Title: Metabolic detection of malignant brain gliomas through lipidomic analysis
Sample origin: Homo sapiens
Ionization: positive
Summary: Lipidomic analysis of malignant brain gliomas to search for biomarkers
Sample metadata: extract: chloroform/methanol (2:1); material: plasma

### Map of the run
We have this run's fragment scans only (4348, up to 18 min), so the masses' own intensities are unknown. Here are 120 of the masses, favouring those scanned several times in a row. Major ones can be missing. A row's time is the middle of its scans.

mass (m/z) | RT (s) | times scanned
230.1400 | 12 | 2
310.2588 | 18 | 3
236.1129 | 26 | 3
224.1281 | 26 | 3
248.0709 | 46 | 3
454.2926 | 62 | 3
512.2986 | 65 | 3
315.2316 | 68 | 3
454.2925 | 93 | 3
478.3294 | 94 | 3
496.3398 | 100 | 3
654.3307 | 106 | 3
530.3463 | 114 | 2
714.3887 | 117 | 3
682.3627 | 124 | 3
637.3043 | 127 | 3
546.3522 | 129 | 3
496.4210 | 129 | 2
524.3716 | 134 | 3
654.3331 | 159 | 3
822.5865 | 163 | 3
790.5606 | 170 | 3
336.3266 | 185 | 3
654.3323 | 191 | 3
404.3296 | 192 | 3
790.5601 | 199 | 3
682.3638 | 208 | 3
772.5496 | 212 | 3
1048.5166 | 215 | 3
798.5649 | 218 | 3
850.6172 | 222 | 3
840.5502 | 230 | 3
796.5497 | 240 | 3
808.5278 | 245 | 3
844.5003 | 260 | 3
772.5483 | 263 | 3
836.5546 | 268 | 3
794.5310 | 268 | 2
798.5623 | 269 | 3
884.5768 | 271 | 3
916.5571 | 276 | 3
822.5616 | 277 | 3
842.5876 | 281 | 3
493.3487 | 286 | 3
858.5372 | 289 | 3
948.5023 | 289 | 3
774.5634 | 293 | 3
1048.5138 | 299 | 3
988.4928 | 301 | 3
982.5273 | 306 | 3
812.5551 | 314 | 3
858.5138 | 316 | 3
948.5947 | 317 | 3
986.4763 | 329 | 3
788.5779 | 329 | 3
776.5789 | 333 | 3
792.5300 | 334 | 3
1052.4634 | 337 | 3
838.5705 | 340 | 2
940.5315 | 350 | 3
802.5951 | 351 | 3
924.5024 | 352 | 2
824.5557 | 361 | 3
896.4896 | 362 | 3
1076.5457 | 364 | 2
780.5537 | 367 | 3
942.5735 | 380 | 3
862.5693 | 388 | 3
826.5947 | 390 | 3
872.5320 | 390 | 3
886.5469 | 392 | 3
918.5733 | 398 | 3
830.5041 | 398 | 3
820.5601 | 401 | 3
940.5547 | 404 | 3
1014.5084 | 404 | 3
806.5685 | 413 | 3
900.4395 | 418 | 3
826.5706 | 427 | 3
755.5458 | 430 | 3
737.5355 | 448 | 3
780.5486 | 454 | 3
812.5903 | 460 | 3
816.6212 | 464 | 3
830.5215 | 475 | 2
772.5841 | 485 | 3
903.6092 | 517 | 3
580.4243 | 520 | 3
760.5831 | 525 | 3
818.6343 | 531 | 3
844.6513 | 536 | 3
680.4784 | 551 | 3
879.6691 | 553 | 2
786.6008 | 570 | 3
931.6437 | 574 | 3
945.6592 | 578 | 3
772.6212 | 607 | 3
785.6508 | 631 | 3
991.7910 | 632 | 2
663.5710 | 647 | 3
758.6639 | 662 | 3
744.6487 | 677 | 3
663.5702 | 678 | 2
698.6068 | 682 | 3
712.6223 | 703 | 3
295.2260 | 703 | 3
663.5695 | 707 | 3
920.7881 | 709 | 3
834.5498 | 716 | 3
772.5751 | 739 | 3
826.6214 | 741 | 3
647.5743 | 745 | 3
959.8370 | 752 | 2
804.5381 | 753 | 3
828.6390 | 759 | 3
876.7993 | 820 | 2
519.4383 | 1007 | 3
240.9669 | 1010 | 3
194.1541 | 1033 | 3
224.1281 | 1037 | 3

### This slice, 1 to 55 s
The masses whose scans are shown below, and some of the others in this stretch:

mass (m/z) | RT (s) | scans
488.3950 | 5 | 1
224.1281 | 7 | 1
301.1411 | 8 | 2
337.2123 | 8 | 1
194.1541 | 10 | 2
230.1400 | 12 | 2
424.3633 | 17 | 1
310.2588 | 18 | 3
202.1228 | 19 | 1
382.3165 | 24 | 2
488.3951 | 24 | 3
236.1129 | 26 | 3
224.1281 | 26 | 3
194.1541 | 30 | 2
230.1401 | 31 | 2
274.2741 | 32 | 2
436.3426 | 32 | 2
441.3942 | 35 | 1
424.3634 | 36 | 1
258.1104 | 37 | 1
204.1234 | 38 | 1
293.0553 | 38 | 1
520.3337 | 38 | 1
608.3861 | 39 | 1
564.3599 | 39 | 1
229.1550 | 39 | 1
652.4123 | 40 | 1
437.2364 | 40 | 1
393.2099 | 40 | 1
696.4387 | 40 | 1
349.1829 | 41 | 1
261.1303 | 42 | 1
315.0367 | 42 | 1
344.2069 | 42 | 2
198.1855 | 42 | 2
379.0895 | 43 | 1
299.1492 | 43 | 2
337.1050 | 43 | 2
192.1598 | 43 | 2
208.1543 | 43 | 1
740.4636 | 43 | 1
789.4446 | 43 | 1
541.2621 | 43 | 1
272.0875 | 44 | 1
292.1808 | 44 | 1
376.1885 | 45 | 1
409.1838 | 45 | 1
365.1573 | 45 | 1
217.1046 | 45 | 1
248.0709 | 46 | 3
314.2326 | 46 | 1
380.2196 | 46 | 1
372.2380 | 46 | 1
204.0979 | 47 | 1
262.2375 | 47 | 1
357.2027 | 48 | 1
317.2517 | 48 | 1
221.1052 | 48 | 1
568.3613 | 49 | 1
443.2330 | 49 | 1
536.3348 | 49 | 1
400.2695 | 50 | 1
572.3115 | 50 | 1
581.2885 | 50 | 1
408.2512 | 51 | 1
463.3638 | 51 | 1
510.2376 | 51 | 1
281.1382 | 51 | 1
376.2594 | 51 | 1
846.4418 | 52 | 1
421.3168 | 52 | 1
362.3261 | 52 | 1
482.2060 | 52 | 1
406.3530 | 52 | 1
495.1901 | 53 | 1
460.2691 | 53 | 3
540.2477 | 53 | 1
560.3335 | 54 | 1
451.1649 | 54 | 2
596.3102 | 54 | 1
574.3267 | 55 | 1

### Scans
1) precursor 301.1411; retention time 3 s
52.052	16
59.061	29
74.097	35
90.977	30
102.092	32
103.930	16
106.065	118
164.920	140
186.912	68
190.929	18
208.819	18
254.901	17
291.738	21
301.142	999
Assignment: Low-mass fragments fit 106.065 C7H8N+, 102.092 C5H12NO+, 74.097 C4H12N+, 59.061 C2H7N2+.

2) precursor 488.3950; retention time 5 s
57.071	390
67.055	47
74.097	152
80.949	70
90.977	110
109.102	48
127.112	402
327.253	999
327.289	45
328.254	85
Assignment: Ion formula probably C27H54NO6+.
Assigned peaks: 327.289 C20H39O3+; 327.253 C19H35O4+; 127.112 C8H15O+; 109.102 C8H13+; 67.055 C5H7+; 57.071 C4H9+

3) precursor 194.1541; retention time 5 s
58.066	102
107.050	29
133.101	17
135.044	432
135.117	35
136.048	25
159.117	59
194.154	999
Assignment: Likely formula C12H19NO ([M+H]+, ion C12H20NO+).

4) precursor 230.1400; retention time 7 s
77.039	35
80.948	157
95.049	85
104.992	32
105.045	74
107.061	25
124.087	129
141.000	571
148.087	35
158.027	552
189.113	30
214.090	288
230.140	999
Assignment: Ion formula probably C12H16N5+. The call may need more than this one scan. Much of the strong signal is not assigned to this ion.

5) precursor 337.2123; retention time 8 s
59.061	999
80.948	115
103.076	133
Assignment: Ion formula probably C18H29N2O4+.
Possible structures for C18H28N2O4 [M+H]+ (probability): Acebutolol, CCCC(=O)Nc1ccc(OCC(O)CNC(C)C)c(C(C)=O)c1 (0.34); other (0.66)
Assigned peaks: 103.076 C5H11O2+; 59.061 C2H7N2+

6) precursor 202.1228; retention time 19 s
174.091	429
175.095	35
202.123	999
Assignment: Tentatively 6-ethoxy-2,4-dimethylquinoline, CCOc1ccc2nc(C)cc(C)c2c1 (C13H15NO, [M+H]+).
Possible structures for C13H15NO [M+H]+ (probability): 6-ethoxy-2,4-dimethylquinoline, CCOc1ccc2nc(C)cc(C)c2c1 (0.66); other (0.34)
Assigned peaks: 202.123 C13H16NO+ precursor; 174.091 C11H12NO+ (loss of C2H4)

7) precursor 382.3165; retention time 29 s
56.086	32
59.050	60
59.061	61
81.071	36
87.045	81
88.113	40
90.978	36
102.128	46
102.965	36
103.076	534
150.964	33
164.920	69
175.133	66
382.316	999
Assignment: Low-mass fragments fit 102.128 C6H16N+, 88.113 C5H14N+, 87.045 C4H7O2+, 81.071 C6H9+, 59.061 C2H7N2+, 59.050 C3H7O+. Formula candidates: C20H40N5O2+ 0.17.

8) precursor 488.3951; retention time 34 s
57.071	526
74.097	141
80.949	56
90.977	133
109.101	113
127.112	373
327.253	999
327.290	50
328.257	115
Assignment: Ion formula probably C27H54NO6+.
Assigned peaks: 327.290 C20H39O3+; 327.253 C19H35O4+; 127.112 C8H15O+; 109.101 C8H13+; 57.071 C4H9+

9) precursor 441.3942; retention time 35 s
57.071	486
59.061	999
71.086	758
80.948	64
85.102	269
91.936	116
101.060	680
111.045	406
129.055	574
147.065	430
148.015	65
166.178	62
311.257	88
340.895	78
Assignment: Likely formula C27H52O4 ([M+H]+, ion C27H53O4+).
Possible structures for C27H52O4 [M+H]+ (probability): CCCCCCCCCCCCCOC(=O)CCCCC(=O)OCCCCCCCC (in silico) (0.14); other (0.86)
Assigned peaks: 311.257 C19H35O3+; 147.065 C6H11O4+; 129.055 C6H9O3+; 111.045 C6H7O2+; 101.060 C5H9O2+; 85.102 C6H13+; 71.086 C5H11+; 57.071 C4H9+

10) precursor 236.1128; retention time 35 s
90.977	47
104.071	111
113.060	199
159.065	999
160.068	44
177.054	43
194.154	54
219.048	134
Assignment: Likely triacetin, CC(=O)OCC(COC(C)=O)OC(C)=O or a close isomer (C9H14O6, [M+NH4]+).
Possible structures for C9H14O6 [M+NH4]+ (probability): triacetin, CC(=O)OCC(COC(C)=O)OC(C)=O (0.42); 1,1-diacetyloxypropan-2-yl acetate, CC(=O)OC(C)C(OC(C)=O)OC(C)=O (0.04); other (0.54)
Assigned peaks: 159.065 C7H11O4+ (loss of C2H7NO2); 113.060 C6H9O2+

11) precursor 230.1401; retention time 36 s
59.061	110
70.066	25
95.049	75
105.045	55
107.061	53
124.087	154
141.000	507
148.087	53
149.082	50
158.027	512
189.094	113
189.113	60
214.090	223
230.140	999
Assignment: Ion formula probably C11H20NO4+. This scan alone may not settle the call. Much of the strong signal is not assigned to this ion.

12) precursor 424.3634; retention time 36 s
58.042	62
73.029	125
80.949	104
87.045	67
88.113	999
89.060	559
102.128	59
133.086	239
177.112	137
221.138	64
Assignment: Ion formula probably C22H50NO6+.
Assigned peaks: 87.045 C4H7O2+; 73.029 C3H5O2+

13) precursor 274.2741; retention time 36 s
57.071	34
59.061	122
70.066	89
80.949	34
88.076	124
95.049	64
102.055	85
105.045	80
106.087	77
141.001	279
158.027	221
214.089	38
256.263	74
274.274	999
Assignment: Composition C16H36NO2+; not identified further.

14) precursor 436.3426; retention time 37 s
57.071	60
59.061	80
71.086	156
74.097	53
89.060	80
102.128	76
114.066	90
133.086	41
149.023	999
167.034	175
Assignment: Likely formula C26H42O4 ([M+NH4]+, ion C26H46NO4+).
Possible structures for C26H42O4 [M+NH4]+ (probability): Dinonyl phthalate, CCCCCCCCCOC(=O)c1ccccc1C(=O)OCCCCCCCCC (0.11); Octyl decyl phthalate, CCCCCCCCCCOC(=O)c1ccccc1C(=O)OCCCCCCCC (0.05); 1-O-heptyl 2-O-undecyl benzene-1,2-dicarboxylate, CCCCCCCCCCCOC(=O)c1ccccc1C(=O)OCCCCCCC (0.04); bis(2-ethylheptyl) benzene-1,2-dicarboxylate, CCCCCC(CC)COC(=O)c1ccccc1C(=O)OCC(CC)CCCCC (0.03); other (0.77)
Assigned peaks: 167.034 C8H7O4+; 149.023 C8H5O3+; 71.086 C5H11+; 57.071 C4H9+

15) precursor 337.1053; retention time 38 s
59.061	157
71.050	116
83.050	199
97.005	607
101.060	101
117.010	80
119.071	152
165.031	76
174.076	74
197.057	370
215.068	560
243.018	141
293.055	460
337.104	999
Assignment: Ion formula probably C15H22KO6+. Another ion of the same compound would help confirm this.
Assigned peaks: 337.104 C15H22KO6+ precursor; 215.068 C8H16KO4+; 197.057 C8H14KO3+; 165.031 C7H10KO2+; 119.071 C5H11O3+; 117.010 C6H6K+; 101.060 C5H9O2+; 97.005 C3H6KO+; 83.050 C5H7O+; 71.050 C4H7O+

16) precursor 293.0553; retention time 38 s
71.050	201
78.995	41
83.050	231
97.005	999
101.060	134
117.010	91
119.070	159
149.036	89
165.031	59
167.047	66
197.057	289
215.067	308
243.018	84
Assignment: Likely formula C7H18O8P2 ([M+H]+, ion C7H19O8P2+). This scan alone may not settle the call.
Possible structures for C7H18O8P2 [M+H]+ (probability): CP(=O)(O)OCC(CO)(CO)COP(C)(=O)O (0.37); other (0.63)
Assigned peaks: 243.018 C6H13O6P2+; 197.057 C6H14O5P+ (loss of CH5O3P); 167.047 C5H12O4P+; 165.031 C5H10O4P+; 149.036 C5H10O3P+; 119.070 C5H11O3+; 101.060 C5H9O2+; 97.005 CH6O3P+; 83.050 C5H7O+; 71.050 C4H7O+

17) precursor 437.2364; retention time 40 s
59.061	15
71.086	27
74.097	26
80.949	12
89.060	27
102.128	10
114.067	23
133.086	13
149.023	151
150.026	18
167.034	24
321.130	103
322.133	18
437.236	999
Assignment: Low-mass fragments fit 102.128 C6H16N+, 89.060 C4H9O2+, 74.097 C4H12N+, 71.086 C5H11+, 59.061 C2H7N2+.

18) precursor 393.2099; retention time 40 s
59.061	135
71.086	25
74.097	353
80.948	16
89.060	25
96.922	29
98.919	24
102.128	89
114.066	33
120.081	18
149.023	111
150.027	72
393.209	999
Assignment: Low-mass fragments fit 120.081 C8H10N+, 102.128 C6H16N+, 89.060 C4H9O2+, 74.097 C4H12N+, 71.086 C5H11+, 59.061 C2H7N2+.

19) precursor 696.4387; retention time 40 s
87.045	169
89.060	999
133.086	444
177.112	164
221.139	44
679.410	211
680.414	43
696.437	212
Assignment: Likely HO-PEG15-OH, OCCOCCOCCOCCOCCOCCOCCOCCOCCOCCOCCOCCOCCOCCOCCO (C30H62O16, [M+NH4]+).
Possible structures for C30H62O16 [M+NH4]+ (probability): HO-PEG15-OH, OCCOCCOCCOCCOCCOCCOCCOCCOCCOCCOCCOCCOCCOCCOCCO (0.87); other (0.13)
Assigned peaks: 696.437 C30H66NO16+ precursor; 679.410 C30H63O16+ (loss of NH3); 221.139 C10H21O5+ from *CCOCCOCCOCCOCCO; 177.112 C8H17O4+ from *CCOCCOCCOCCO; 133.086 C6H13O3+ from *CCOCCOCCO; 89.060 C4H9O2+ from *CCOCCO; 87.045 C4H7O2+

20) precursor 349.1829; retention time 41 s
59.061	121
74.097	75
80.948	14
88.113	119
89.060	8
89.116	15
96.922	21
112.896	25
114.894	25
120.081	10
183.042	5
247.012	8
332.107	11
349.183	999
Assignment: Low-mass fragments fit 120.081 C8H10N+, 89.060 C4H9O2+, 88.113 C5H14N+, 74.097 C4H12N+, 59.061 C2H7N2+. Formula candidates: C12H25N6O6+ 0.10.

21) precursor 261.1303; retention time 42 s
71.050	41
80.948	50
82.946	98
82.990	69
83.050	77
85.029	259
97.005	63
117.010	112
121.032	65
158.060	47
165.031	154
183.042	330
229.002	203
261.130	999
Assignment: Low-mass fragments fit 71.050 C4H7O+.

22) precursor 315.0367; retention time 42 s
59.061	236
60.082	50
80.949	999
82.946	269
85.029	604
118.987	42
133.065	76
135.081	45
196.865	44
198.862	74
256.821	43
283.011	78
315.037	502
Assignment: Elutes with scan 16, and together they fit one molecule, C7H18O8P2, as [M+H]+ there and [M+Na]+ here. The ion is then C7H18NaO8P2+.

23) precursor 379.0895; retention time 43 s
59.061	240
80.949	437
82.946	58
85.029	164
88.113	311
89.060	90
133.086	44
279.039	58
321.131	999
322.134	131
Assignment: Reads as metal adduct ion.

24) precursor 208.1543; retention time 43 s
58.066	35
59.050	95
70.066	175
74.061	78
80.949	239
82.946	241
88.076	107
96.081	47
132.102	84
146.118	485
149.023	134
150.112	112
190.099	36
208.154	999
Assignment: Likely formula C9H21NO4 ([M+H]+, ion C9H22NO4+).
Assigned peaks: 208.154 C9H22NO4+ precursor; 150.112 C6H16NO3+ (loss of C3H6O); 146.118 C7H16NO2+ (loss of C2H6O2); 132.102 C6H14NO2+ (loss of C3H8O2); 96.081 C6H10N+; 88.076 C4H10NO+; 74.061 C3H8NO+; 70.066 C4H8N+; 59.050 C3H7O+; 58.066 C3H8N+

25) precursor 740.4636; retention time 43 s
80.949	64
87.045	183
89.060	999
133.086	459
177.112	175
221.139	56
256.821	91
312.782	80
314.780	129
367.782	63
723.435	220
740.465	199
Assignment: Tentatively HO-PEG16-OH, OCCOCCOCCOCCOCCOCCOCCOCCOCCOCCOCCOCCOCCOCCOCCOCCO (C32H66O17, [M+NH4]+). Likely class: Organooxygen compounds.
Possible structures for C32H66O17 [M+NH4]+ (probability): HO-PEG16-OH, OCCOCCOCCOCCOCCOCCOCCOCCOCCOCCOCCOCCOCCOCCOCCOCCO (0.60); CCOC(O)COCCOCCOCCOCCOCCOCCOCCOCCOCCOCCOCCOCCOCCOCCO (0.03); other (0.37)
Assigned peaks: 740.465 C32H70NO17+ precursor; 723.435 C32H67O17+ (loss of NH3); 221.139 C10H21O5+; 177.112 C8H17O4+; 133.086 C6H13O3+; 89.060 C4H9O2+; 87.045 C4H7O2+

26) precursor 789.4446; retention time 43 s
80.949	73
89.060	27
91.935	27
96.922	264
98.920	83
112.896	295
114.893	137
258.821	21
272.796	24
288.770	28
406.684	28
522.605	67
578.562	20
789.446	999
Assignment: Ion formula probably C34H70NaO18+. Another ion of the same compound would help confirm this.

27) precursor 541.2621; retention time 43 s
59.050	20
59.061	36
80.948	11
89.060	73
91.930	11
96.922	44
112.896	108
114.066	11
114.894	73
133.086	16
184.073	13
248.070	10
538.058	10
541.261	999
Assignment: Low-mass fragments fit 89.060 C4H9O2+, 59.061 C2H7N2+, 59.050 C3H7O+.

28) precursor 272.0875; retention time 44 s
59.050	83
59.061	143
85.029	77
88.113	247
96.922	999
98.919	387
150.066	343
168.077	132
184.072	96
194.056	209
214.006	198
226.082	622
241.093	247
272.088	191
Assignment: Likely formula C10H13N3O6 ([M+H]+, ion C10H14N3O6+).

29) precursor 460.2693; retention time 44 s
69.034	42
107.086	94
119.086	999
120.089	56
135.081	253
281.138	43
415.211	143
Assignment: Precursor loses C2H7N to 415.211. Formula candidates: C26H38NO6+ 0.56. If C26H38NO6+: assigned ions: 415.211 C24H31O6+, 281.138 C15H21O5+, 135.081 C9H11O+, 119.086 C9H11+, 107.086 C8H11+, 69.034 C4H5O+. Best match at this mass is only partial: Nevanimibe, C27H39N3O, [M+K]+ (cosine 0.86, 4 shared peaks).

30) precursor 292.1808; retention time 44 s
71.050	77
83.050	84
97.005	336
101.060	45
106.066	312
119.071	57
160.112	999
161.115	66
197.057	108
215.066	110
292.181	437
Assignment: Low-mass fragments fit 160.112 C11H14N+, 106.066 C7H8N+, 71.050 C4H7O+.

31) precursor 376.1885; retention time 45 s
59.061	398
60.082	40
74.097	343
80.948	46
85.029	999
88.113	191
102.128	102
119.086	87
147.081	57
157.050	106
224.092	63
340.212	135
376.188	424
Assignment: Precursor loses HCl to 340.212. Low-mass fragments fit 119.086 C9H11+, 102.128 C6H16N+, 88.113 C5H14N+, 85.029 C4H5O2+, 74.097 C4H12N+, 59.061 C2H7N2+.

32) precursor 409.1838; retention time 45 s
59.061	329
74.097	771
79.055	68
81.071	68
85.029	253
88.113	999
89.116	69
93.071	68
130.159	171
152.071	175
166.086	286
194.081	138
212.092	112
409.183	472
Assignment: Low-mass fragments fit 130.159 C8H20N+, 93.071 C7H9+, 88.113 C5H14N+, 85.029 C4H5O2+, 81.071 C6H9+, 79.055 C6H7+, 74.097 C4H12N+, 59.061 C2H7N2+.

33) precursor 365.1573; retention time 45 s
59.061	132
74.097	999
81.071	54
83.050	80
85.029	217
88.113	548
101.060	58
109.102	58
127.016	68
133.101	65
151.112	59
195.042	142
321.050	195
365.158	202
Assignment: Low-mass fragments fit 133.101 C10H13+, 109.102 C8H13+, 88.113 C5H14N+, 85.029 C4H5O2+, 81.071 C6H9+, 74.097 C4H12N+, 59.061 C2H7N2+. Formula candidates: C15H21N6O5+ 0.09.

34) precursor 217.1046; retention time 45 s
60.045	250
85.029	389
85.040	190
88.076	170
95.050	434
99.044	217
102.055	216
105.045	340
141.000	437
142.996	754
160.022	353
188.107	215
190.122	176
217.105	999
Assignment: Low-mass fragments fit 88.076 C4H10NO+, 85.040 C3H5N2O+.

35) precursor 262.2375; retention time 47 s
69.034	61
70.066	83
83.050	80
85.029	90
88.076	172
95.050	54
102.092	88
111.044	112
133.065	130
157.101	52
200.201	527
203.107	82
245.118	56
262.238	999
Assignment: Ion formula probably C14H32NO3+.
Assigned peaks: 262.238 C14H32NO3+ precursor; 200.201 C12H26NO+ (loss of C2H6O2); 102.092 C5H12NO+; 95.050 C6H7O+; 88.076 C4H10NO+; 85.029 C4H5O2+; 83.050 C5H7O+; 70.066 C4H8N+; 69.034 C4H5O+

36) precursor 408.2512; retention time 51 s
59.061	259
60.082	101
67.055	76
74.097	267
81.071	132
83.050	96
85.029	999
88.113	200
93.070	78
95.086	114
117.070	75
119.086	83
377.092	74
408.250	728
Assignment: Low-mass fragments fit 119.086 C9H11+, 117.070 C9H9+, 95.086 C7H11+, 93.070 C7H9+, 88.113 C5H14N+, 85.029 C4H5O2+, 81.071 C6H9+, 74.097 C4H12N+, 67.055 C5H7+, 60.082 C3H10N+, 59.061 C2H7N2+. Formula candidates: C26H34NO3+ 0.18.

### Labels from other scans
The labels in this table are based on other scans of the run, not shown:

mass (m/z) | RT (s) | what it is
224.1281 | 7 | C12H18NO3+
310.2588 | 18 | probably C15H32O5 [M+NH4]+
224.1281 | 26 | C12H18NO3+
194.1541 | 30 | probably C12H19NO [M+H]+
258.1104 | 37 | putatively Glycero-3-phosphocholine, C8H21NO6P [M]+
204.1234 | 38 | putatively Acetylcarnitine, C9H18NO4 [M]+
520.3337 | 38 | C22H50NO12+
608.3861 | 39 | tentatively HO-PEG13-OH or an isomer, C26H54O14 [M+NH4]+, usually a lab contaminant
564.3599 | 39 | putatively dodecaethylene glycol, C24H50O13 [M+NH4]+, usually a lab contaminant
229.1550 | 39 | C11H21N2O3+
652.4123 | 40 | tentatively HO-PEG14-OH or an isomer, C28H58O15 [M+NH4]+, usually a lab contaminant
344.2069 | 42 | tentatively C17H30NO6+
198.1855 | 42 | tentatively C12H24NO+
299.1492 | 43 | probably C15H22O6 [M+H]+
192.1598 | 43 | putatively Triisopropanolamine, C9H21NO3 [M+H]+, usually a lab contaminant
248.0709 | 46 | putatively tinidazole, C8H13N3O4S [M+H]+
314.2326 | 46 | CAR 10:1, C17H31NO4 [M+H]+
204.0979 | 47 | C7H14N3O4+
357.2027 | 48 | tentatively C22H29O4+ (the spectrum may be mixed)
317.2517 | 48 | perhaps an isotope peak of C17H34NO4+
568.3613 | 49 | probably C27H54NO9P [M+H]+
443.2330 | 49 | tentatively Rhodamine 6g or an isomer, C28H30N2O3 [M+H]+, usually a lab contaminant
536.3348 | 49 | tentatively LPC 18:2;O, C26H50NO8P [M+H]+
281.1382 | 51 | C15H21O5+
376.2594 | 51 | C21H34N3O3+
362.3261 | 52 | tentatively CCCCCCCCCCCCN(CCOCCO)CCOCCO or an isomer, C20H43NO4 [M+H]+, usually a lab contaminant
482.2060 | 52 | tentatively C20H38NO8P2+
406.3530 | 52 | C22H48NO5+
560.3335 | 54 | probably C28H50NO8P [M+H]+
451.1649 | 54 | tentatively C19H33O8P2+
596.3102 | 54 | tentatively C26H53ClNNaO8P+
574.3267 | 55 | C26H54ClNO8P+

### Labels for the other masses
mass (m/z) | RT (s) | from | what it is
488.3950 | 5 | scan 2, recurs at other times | tentatively C27H54NO6+ (perhaps background, or a peak's tail)
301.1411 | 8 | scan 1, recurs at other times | unlabelled (perhaps background, or a peak's tail)
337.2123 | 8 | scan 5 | tentatively C18H29N2O4+
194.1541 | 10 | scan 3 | probably C12H19NO [M+H]+
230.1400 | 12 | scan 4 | tentatively C12H16N5+ (the spectrum may be mixed)
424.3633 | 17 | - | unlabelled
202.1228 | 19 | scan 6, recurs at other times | tentatively 6-ethoxy-2,4-dimethylquinoline, C13H15NO [M+H]+ (perhaps background, or a peak's tail)
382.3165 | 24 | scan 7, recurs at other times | unlabelled (perhaps background, or a peak's tail)
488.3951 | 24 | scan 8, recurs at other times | tentatively C27H54NO6+ (perhaps background, or a peak's tail)
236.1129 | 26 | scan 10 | likely triacetin or an isomer, C9H14O6 [M+NH4]+
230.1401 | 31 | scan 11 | tentatively C11H20NO4+ (the spectrum may be mixed)
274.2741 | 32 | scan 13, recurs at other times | probably C16H36NO2+ (perhaps background, or a peak's tail)
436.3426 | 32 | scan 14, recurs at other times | probably C26H42O4 [M+NH4]+ (perhaps background, or a peak's tail)
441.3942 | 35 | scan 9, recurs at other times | probably C27H52O4 [M+H]+ (perhaps background, or a peak's tail)
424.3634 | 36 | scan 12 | tentatively C22H50NO6+
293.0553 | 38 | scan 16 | probably C7H18O8P2 [M+H]+
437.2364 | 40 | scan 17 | unlabelled
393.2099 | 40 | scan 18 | unlabelled
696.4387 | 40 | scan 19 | likely HO-PEG15-OH, C30H62O16 [M+NH4]+, usually a lab contaminant
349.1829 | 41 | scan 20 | unlabelled
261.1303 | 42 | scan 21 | unlabelled
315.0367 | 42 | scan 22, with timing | probably [M+Na]+ of the molecule that gives 293.0553 (C7H18O8P2)
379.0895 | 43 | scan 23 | probably a metal adduct ion
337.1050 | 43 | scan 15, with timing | probably [M+K]+ of the molecule that gives 299.1492 (C15H22O6)
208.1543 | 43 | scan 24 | probably C9H21NO4 [M+H]+
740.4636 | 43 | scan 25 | tentatively HO-PEG16-OH, C32H66O17 [M+NH4]+, usually a lab contaminant
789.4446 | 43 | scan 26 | tentatively C34H70NaO18+
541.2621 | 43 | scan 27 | unlabelled
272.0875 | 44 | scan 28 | probably C10H13N3O6 [M+H]+
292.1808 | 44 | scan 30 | unlabelled
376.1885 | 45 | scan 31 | unlabelled
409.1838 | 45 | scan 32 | unlabelled
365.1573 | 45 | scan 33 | unlabelled
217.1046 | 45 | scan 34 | unlabelled
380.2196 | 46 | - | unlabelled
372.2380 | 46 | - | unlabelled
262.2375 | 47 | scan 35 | tentatively C14H32NO3+
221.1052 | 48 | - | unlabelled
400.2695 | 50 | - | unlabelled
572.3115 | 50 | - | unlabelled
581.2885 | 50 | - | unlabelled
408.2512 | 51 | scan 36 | unlabelled
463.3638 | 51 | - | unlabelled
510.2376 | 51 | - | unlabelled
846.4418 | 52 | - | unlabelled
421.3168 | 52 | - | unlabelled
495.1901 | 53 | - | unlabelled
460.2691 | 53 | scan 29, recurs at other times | unlabelled (perhaps background, or a peak's tail)
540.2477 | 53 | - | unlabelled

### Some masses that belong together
- At 38 s, 2 masses probably come from one molecule, C7H18O8P2: 293.0553 [M+H]+ and 315.0367 [M+Na]+.
- At 43 s, 2 masses probably come from one molecule, C15H22O6: 299.1492 [M+H]+ and 337.1050 [M+K]+.